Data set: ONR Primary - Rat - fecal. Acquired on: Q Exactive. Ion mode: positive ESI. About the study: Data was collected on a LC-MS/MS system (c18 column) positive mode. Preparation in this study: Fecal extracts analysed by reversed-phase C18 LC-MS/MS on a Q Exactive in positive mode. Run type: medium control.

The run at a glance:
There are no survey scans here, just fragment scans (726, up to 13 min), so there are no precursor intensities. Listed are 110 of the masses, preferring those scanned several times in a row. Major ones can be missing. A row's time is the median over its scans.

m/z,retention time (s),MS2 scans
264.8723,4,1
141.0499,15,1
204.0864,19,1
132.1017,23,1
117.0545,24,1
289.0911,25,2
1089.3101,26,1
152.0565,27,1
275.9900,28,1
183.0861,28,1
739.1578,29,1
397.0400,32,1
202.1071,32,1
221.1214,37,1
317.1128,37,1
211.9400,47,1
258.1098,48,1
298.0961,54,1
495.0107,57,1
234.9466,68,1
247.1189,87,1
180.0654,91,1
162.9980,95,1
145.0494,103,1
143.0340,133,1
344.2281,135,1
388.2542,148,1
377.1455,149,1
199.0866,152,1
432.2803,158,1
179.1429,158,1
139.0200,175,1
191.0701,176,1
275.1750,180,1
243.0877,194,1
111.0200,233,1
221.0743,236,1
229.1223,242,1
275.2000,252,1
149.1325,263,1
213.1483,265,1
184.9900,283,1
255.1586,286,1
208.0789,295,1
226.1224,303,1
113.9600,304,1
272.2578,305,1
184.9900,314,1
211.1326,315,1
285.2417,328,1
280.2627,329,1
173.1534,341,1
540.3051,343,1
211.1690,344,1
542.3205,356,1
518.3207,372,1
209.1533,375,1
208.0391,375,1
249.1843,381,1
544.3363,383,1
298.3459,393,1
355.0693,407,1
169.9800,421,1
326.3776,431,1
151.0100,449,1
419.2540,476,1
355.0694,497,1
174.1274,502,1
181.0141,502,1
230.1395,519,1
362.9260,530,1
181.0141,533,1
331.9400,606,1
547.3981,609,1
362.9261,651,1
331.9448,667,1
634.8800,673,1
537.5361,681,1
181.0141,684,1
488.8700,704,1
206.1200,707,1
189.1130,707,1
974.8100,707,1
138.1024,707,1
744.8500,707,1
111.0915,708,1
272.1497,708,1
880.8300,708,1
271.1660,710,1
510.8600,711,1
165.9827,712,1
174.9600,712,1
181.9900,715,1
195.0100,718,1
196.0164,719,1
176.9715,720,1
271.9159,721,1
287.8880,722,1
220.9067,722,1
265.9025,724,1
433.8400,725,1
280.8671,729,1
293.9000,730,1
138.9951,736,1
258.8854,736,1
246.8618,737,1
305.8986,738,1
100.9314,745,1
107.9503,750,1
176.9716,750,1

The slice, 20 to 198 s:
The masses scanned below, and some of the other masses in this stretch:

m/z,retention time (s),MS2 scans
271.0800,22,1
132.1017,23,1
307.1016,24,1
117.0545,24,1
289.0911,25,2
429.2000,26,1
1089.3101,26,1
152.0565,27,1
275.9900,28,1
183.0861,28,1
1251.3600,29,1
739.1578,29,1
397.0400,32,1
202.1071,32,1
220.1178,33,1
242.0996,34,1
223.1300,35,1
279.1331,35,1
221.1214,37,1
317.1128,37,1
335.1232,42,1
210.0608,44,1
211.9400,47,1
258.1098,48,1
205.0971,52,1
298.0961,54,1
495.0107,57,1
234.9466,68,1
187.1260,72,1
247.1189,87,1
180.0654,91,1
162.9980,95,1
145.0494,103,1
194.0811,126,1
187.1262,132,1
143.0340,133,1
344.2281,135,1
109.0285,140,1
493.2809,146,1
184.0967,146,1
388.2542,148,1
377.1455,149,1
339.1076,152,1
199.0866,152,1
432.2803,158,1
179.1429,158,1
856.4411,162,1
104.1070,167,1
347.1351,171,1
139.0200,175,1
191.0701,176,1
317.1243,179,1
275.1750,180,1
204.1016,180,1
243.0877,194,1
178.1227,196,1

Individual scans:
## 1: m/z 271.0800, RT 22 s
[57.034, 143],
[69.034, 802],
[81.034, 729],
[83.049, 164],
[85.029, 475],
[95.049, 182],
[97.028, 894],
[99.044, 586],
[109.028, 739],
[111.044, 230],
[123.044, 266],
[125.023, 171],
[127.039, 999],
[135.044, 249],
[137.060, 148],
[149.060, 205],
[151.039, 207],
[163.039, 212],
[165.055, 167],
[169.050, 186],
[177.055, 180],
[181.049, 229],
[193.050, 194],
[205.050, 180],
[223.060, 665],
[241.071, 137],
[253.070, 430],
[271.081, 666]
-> Ion formula C12H15O7+; adduct and structure open.
Assigned peaks:
57.034 = C3H5O+
69.034 = C4H5O+
81.034 = C5H5O+
83.049 = C5H7O+
85.029 = C4H5O2+
95.049 = C6H7O+
97.028 = C5H5O2+
99.044 = C5H7O2+
109.028 = C6H5O2+
111.044 = C6H7O2+
123.044 = C7H7O2+
125.023 = C6H5O3+
127.039 = C6H7O3+
135.044 = C8H7O2+
137.060 = C8H9O2+
149.060 = C9H9O2+
151.039 = C8H7O3+
163.039 = C9H7O3+
165.055 = C9H9O3+
169.050 = C8H9O4+
177.055 = C10H9O3+ (loss of C2H6O4)
181.049 = C9H9O4+ (loss of C3H6O3)
193.050 = C10H9O4+ (loss of C2H6O3)
205.050 = C11H9O4+
223.060 = C11H11O5+ (loss of CH4O2)
241.071 = C11H13O6+ (loss of CH2O)
253.070 = C12H13O6+ (loss of H2O)
271.081 = C12H15O7+ precursor

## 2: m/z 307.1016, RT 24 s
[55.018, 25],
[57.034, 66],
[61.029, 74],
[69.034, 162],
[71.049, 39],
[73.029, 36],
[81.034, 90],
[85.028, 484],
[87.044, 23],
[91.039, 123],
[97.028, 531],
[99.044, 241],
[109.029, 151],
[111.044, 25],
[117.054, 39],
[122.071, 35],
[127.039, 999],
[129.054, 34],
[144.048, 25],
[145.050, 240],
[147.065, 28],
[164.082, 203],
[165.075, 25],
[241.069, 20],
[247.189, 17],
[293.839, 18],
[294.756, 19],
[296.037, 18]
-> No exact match. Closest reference: Melibiose, OCC1OC(OCC2OC(O)C(O)C(O)C2O)C(O)C(O)C1O ([M+H-H2O]+ 325.1129), shifted by -18.0106 (-H2O). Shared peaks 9, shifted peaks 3. That gives C12H19O9+. The link is tentative.
Assigned peaks:
55.018 = C3H3O+
57.034 = C3H5O+
61.029 = C2H5O2+
69.034 = C4H5O+
71.049 = C4H7O+
73.029 = C3H5O2+
81.034 = C5H5O+
85.028 = C4H5O2+
87.044 = C4H7O2+
91.039 = C3H7O3+
97.028 = C5H5O2+
99.044 = C5H7O2+
109.029 = C6H5O2+
117.054 = C5H9O3+
127.039 = C6H7O3+
145.050 = C6H9O4+

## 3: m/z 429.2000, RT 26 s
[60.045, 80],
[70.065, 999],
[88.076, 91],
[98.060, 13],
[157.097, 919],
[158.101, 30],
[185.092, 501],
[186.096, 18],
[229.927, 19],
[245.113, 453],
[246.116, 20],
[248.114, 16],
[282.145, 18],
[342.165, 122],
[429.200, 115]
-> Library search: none. No confident formula.

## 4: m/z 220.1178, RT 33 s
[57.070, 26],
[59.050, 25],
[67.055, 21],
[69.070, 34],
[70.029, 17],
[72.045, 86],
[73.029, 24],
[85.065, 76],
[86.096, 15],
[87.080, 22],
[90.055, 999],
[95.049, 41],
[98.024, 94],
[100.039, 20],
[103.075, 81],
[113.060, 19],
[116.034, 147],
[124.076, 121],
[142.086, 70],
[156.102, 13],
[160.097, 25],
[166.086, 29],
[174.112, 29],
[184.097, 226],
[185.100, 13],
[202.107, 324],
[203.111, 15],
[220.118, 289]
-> Neutral formula C9H17NO5 ([M+H]+); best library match pantothenic acid, SMILES CC(C)(CO)C(O)C(=O)NCCC(=O)O. Belongs to Organic oxygen compounds > Organooxygen compounds.
Assigned peaks:
57.070 = C4H9+
59.050 = C3H7O+
67.055 = C5H7+
69.070 = C5H9+
70.029 = C3H4NO+
72.045 = C3H6NO+
73.029 = C3H5O2+
85.065 = C5H9O+
86.096 = C5H12N+
87.080 = C5H11O+
90.055 = C3H8NO2+
95.049 = C6H7O+
98.024 = C4H4NO2+
100.039 = C4H6NO2+
103.075 = C5H11O2+ (piece *C(O)C(C)(C)CO)
113.060 = C6H9O2+
116.034 = C4H6NO3+ (piece *C(=O)NCCC(=O)O)
124.076 = C7H10NO+
142.086 = C7H12NO2+ (loss of C2H6O3)
156.102 = C8H14NO2+ (loss of CH2O2 + H2O)
160.097 = C7H14NO3+ (piece *CNC(=O)C(O)C(C)(C)CO)
166.086 = C9H12NO2+ (loss of 3 H2O)
174.112 = C8H16NO3+ (loss of CH2O2)
184.097 = C9H14NO3+ (loss of 2 H2O)
202.107 = C9H16NO4+ (loss of H2O)
220.118 = C9H18NO5+ precursor

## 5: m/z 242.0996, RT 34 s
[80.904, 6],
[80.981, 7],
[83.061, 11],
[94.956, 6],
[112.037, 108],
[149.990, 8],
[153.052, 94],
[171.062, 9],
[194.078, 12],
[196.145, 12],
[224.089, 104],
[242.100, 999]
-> Comes out with scan 4, and the two masses fit one molecule, C9H17NO5, as [M+H]+ there and [M+Na]+ here. Putatively pantothenic acid (C9H17NO5, [M+Na]+): CC(C)(CO)C(O)C(=O)NCCC(=O)O.
Assigned peaks:
112.037 = C3H7NNaO2+
153.052 = C6H10NaO3+ (loss of C3H7NO2)
171.062 = C6H12NaO4+ (loss of C3H5NO)
194.078 = C8H13NNaO3+ (loss of CH4O2)
224.089 = C9H15NNaO4+ (loss of H2O)
242.100 = C9H17NNaO5+ precursor

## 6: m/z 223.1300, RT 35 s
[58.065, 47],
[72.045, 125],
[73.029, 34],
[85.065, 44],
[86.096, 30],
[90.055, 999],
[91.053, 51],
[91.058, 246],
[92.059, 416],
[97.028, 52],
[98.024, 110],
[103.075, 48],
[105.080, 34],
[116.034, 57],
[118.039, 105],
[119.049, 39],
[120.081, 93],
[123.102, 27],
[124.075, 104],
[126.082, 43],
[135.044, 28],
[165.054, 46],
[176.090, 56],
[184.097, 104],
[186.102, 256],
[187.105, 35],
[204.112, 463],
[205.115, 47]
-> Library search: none. No confident formula.

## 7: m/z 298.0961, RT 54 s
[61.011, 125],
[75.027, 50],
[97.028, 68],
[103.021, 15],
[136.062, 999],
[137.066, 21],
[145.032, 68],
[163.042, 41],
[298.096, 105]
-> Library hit: 5'-methylthioadenosine; C11H15N5O3S; [M+H]+; CSCC1OC(n2cnc3c(N)ncnc32)C(O)C1O. Compound class: 5-deoxyribonucleosides.
Assigned peaks:
61.011 = C2H5S+
75.027 = C3H7S+
97.028 = C5H5O2+
103.021 = C4H7OS+
136.062 = C5H6N5+ protonated adenine
145.032 = C6H9O2S+
163.042 = C6H11O3S+ (piece *C1OC(CSC)C(O)C1O)
298.096 = C11H16N5O3S+ precursor

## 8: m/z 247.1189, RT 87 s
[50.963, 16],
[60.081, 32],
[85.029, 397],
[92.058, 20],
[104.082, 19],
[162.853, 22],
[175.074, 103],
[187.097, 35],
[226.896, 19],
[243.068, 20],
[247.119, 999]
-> Best ion formula, uncertain: C12H15N4O2+. A better scan would help confirm this.
Assigned peaks:
60.081 = C3H10N+
85.029 = C4H5O2+
104.082 = C3H10N3O+
175.074 = C9H9N3O+•
247.119 = C12H15N4O2+ precursor

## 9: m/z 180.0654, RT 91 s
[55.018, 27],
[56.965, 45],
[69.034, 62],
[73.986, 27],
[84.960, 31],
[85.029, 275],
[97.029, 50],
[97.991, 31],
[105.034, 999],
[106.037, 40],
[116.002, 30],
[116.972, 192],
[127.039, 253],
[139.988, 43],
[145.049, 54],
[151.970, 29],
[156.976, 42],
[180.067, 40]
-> Ion formula C9H10NO3+; adduct and structure open. Likely class: Benzene and substituted derivatives.
Assigned peaks:
69.034 = C4H5O+
85.029 = C4H5O2+ (loss of C5H5NO)
97.029 = C5H5O2+ (loss of C4H5NO)
105.034 = C7H5O+ (loss of C2H5NO2)
127.039 = C6H7O3+ (loss of C3H3N)
180.067 = C9H10NO3+ precursor

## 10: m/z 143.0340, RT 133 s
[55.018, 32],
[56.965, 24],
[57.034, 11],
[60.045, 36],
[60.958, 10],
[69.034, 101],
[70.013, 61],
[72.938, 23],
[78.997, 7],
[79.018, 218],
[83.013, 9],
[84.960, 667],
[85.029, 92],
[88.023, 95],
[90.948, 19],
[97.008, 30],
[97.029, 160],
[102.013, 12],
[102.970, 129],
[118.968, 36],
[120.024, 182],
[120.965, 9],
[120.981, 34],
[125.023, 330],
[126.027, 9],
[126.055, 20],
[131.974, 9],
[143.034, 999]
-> Ion formula C6H7O4+; adduct and structure open.

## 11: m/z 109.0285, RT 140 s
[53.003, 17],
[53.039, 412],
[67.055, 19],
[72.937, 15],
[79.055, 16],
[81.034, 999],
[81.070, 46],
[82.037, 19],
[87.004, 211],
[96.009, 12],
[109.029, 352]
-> Ion formula C6H5O2+; adduct and structure open.
Assigned peaks:
53.039 = C4H5+ (loss of C2O2)
81.034 = C5H5O+ (loss of CO)
109.029 = C6H5O2+ precursor
Possible structures (probability):
0.27 1,4-benzoquinone, O=C1C=CC(=O)C=C1 as [M+H]+
0.10 5-Hydroxymethyl-2-furancarboxaldehyde, O=Cc1ccc(CO)o1 as [M+H-H2O]+
0.06 1,2-Benzoquinone, O=C1C=CC=CC1=O as [M+H]+
0.57 not listed

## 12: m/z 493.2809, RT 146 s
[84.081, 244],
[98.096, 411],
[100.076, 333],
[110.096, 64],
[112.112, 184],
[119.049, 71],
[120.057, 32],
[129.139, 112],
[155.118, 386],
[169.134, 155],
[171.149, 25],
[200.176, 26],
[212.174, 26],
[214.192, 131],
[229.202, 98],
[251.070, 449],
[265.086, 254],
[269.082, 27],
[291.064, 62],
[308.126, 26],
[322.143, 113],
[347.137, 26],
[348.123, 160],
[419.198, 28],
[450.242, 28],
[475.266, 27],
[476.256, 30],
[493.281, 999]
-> C28H37N4O4+; most likely C28H36N4O4 as [M+H]+. No structure assigned.
Assigned peaks:
84.081 = C5H10N+
98.096 = C6H12N+
100.076 = C5H10NO+
110.096 = C7H12N+
112.112 = C7H14N+
119.049 = C8H7O+
129.139 = C7H17N2+
155.118 = C8H15N2O+
169.134 = C9H17N2O+
171.149 = C9H19N2O+
200.176 = C10H22N3O+
214.192 = C11H24N3O+
229.202 = C11H25N4O+
251.070 = C16H11O3+
265.086 = C17H13O3+
291.064 = C16H9N3O3+•
348.123 = C21H18NO4+
476.256 = C28H34N3O4+ (loss of NH3)
493.281 = C28H37N4O4+ precursor
Possible structures for C28H36N4O4 [M+H]+ (probability):
0.28 O=C1C2c3cc(ccc3OC2c2ccc(O)cc2)C2CC(O)=NCCCN1CCCCNCCCN2
0.17 O=C1CC2NCCCNCCCCN(CCCN1)C(=O)C=Cc1ccc(O)c(c1)Oc1ccc2cc1
0.05 O=C1CC2NCCCCNCCCN(CCCN1)C(=O)C1c3cc2ccc3OC1c1ccc(O)cc1
0.04 O=C1CC2NCCCNCCCCN(CCCN1)C(=O)C1c3c(cccc32)OC1c1ccc(O)cc1
0.46 not listed

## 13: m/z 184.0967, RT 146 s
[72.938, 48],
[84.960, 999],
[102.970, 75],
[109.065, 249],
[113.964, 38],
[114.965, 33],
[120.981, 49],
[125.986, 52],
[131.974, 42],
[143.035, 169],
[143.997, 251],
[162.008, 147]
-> Best ion formula, uncertain: C9H14NO3+. Some main peaks are unassigned, so the spectrum may be mixed.

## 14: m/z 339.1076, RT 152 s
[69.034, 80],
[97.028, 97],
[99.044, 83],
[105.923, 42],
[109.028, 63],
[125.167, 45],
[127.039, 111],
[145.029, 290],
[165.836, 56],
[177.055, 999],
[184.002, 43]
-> Ion formula C16H19O8+; adduct and structure open. Likely class: Cinnamic acids and derivatives.
Assigned peaks:
69.034 = C4H5O+
97.028 = C5H5O2+
99.044 = C5H7O2+
109.028 = C6H5O2+
127.039 = C6H7O3+
145.029 = C9H5O2+
177.055 = C10H9O3+

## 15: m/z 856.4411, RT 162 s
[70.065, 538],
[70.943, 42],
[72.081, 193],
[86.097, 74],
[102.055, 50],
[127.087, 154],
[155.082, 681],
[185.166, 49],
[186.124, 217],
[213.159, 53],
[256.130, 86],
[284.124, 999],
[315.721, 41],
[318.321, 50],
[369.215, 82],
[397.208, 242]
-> Ion formula C37H62N9O14+; adduct and structure open. Likely class: Carboxylic acids and derivatives.
Assigned peaks:
70.065 = C4H8N+
72.081 = C4H10N+
86.097 = C5H12N+
102.055 = C4H8NO2+
127.087 = C6H11N2O+
155.082 = C7H11N2O2+
186.124 = C8H16N3O2+
284.124 = C12H18N3O5+

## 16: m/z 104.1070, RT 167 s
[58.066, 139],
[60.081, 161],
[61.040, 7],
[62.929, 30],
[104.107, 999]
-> Ion formula C5H14NO+; adduct and structure open.
Assigned peaks:
58.066 = C3H8N+ (loss of C2H6O)
60.081 = C3H10N+ (loss of C2H4O)
104.107 = C5H14NO+ precursor

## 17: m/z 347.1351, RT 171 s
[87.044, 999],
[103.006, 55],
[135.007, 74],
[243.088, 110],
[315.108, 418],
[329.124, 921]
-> C16H19N4O5+; most likely C16H18N4O5 as [M+H]+. No structure assigned.
Assigned peaks:
87.044 = C4H7O2+
243.088 = C12H11N4O2+
315.108 = C15H15N4O4+ (loss of CH4O)
329.124 = C16H17N4O4+ (loss of H2O)

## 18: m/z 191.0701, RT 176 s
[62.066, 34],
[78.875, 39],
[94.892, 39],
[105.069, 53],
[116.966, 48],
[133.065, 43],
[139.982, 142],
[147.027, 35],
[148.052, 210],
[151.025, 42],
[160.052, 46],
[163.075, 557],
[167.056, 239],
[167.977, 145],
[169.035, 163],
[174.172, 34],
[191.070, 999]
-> Ion formula C11H11O3+; adduct and structure open.
Assigned peaks:
105.069 = C8H9+ (loss of C3H2O3)
133.065 = C9H9O+ (loss of C2H2O2)
148.052 = C9H8O2+•
163.075 = C10H11O2+ (loss of CO)
191.070 = C11H11O3+ precursor

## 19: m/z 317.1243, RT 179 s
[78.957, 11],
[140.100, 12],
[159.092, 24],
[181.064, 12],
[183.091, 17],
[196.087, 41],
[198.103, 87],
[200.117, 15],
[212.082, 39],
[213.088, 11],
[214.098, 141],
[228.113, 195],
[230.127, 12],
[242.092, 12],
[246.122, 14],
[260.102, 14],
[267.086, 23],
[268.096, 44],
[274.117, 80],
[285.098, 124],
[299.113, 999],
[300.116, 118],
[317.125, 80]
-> C15H17N4O4+; most likely C15H16N4O4 as [M+H]+. No structure assigned. Likely class: Pteridines and derivatives.
Assigned peaks:
196.087 = C12H10N3+
198.103 = C12H12N3+
214.098 = C12H12N3O+
228.113 = C13H14N3O+ (loss of C2H3NO3)
285.098 = C14H13N4O3+ (loss of CH4O)
299.113 = C15H15N4O3+ (loss of H2O)
317.125 = C15H17N4O4+ precursor

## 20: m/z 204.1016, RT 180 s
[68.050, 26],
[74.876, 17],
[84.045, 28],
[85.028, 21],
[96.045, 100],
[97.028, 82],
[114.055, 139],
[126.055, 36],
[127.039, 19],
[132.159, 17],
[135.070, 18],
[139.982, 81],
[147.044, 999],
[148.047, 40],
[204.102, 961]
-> Ion formula C12H14NO2+; adduct and structure open.
Assigned peaks:
96.045 = C5H6NO+
97.028 = C5H5O2+
114.055 = C5H8NO2+ (loss of C7H6)
147.044 = C9H7O2+ (loss of C3H7N)
204.102 = C12H14NO2+ precursor

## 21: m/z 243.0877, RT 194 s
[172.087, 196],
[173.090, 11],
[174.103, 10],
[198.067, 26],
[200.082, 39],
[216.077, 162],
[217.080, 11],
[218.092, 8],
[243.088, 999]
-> lumichrome, C12H10N4O2, [M+H]+, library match (level 2). SMILES Cc1cc2nc3[nH]c(=O)[nH]c(=O)c3nc2cc1C.
Assigned peaks:
172.087 = C10H10N3+ (loss of C2HNO2)
198.067 = C11H8N3O+ (loss of CH3NO)
200.082 = C11H10N3O+ (loss of HNCO)
216.077 = C11H10N3O2+ (loss of HCN)
243.088 = C12H11N4O2+ precursor

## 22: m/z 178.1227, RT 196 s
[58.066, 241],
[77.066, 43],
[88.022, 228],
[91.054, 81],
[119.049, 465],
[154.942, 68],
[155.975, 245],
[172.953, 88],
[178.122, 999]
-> Ion formula C11H16NO+; adduct and structure open.
Assigned peaks:
58.066 = C3H8N+
91.054 = C7H7+ (loss of C4H9NO)
119.049 = C8H7O+ (loss of C3H9N)
178.122 = C11H16NO+ precursor
Possible structures for C11H16NO [M]+ (probability):
0.23 trimethyl(phenacyl)azanium, C[N+](C)(C)CC(=O)c1ccccc1
0.18 (3-formylphenyl)methyl-trimethylazanium, C[N+](C)(C)Cc1cccc(C=O)c1
0.17 (2-formylphenyl)methyl-trimethylazanium, C[N+](C)(C)Cc1ccccc1C=O
0.04 (4-formylphenyl)methyl-trimethylazanium, C[N+](C)(C)Cc1ccc(C=O)cc1
0.38 not listed

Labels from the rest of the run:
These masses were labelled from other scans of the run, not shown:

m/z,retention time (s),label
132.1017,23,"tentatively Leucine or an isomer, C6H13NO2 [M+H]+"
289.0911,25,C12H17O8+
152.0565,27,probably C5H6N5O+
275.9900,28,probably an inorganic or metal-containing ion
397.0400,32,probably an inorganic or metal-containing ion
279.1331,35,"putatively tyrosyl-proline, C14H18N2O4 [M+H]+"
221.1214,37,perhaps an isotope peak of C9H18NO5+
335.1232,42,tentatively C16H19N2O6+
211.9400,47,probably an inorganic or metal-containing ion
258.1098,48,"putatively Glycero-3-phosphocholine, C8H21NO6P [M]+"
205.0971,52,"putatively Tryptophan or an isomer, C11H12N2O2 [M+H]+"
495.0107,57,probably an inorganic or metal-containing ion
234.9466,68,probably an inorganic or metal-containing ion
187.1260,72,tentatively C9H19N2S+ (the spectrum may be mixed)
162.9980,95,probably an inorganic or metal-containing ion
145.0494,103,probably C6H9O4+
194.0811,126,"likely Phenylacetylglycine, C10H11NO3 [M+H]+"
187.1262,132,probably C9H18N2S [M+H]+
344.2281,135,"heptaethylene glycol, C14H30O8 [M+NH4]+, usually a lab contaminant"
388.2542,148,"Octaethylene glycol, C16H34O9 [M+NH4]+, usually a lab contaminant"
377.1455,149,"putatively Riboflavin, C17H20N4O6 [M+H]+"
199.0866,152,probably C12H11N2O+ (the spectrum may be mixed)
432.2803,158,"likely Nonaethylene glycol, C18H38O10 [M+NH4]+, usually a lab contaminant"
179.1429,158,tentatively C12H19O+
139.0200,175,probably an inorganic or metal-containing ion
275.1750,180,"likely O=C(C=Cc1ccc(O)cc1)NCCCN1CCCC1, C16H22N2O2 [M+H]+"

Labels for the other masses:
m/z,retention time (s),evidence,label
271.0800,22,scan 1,C12H15O7+
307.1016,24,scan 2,C12H19O9+
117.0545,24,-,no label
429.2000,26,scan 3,no label
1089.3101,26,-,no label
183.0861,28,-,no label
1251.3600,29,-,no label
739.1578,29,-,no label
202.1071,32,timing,probably [M+H-H2O]+ of the molecule that gives 220.1178 (putatively pantothenic acid)
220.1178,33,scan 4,"putatively pantothenic acid, C9H17NO5 [M+H]+"
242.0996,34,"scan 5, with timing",probably [M+Na]+ of the molecule that gives 220.1178 (putatively pantothenic acid)
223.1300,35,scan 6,no label
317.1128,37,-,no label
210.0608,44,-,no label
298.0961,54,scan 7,"putatively 5'-methylthioadenosine, C11H15N5O3S [M+H]+"
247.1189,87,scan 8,tentatively C12H15N4O2+
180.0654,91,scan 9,C9H10NO3+
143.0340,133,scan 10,probably C6H7O4+
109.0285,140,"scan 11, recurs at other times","C6H5O2+ (perhaps background, or a peak's tail)"
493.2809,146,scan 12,probably C28H36N4O4 [M+H]+
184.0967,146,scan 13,tentatively C9H14NO3+ (the spectrum may be mixed)
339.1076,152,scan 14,C16H19O8+
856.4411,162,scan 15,C37H62N9O14+
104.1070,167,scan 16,C5H14NO+
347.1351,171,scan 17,probably C16H18N4O5 [M+H]+
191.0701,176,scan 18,C11H11O3+
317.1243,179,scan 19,probably C15H16N4O4 [M+H]+
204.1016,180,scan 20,C12H14NO2+
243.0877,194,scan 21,"putatively lumichrome, C12H10N4O2 [M+H]+"
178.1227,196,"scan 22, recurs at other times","C11H16NO+ (perhaps background, or a peak's tail)"

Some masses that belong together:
- At 33 s, 3 masses probably come from one molecule, putatively pantothenic acid (C9H17NO5): 220.1178 [M+H]+, 242.0996 [M+Na]+ and 202.1071 [M+H-H2O]+.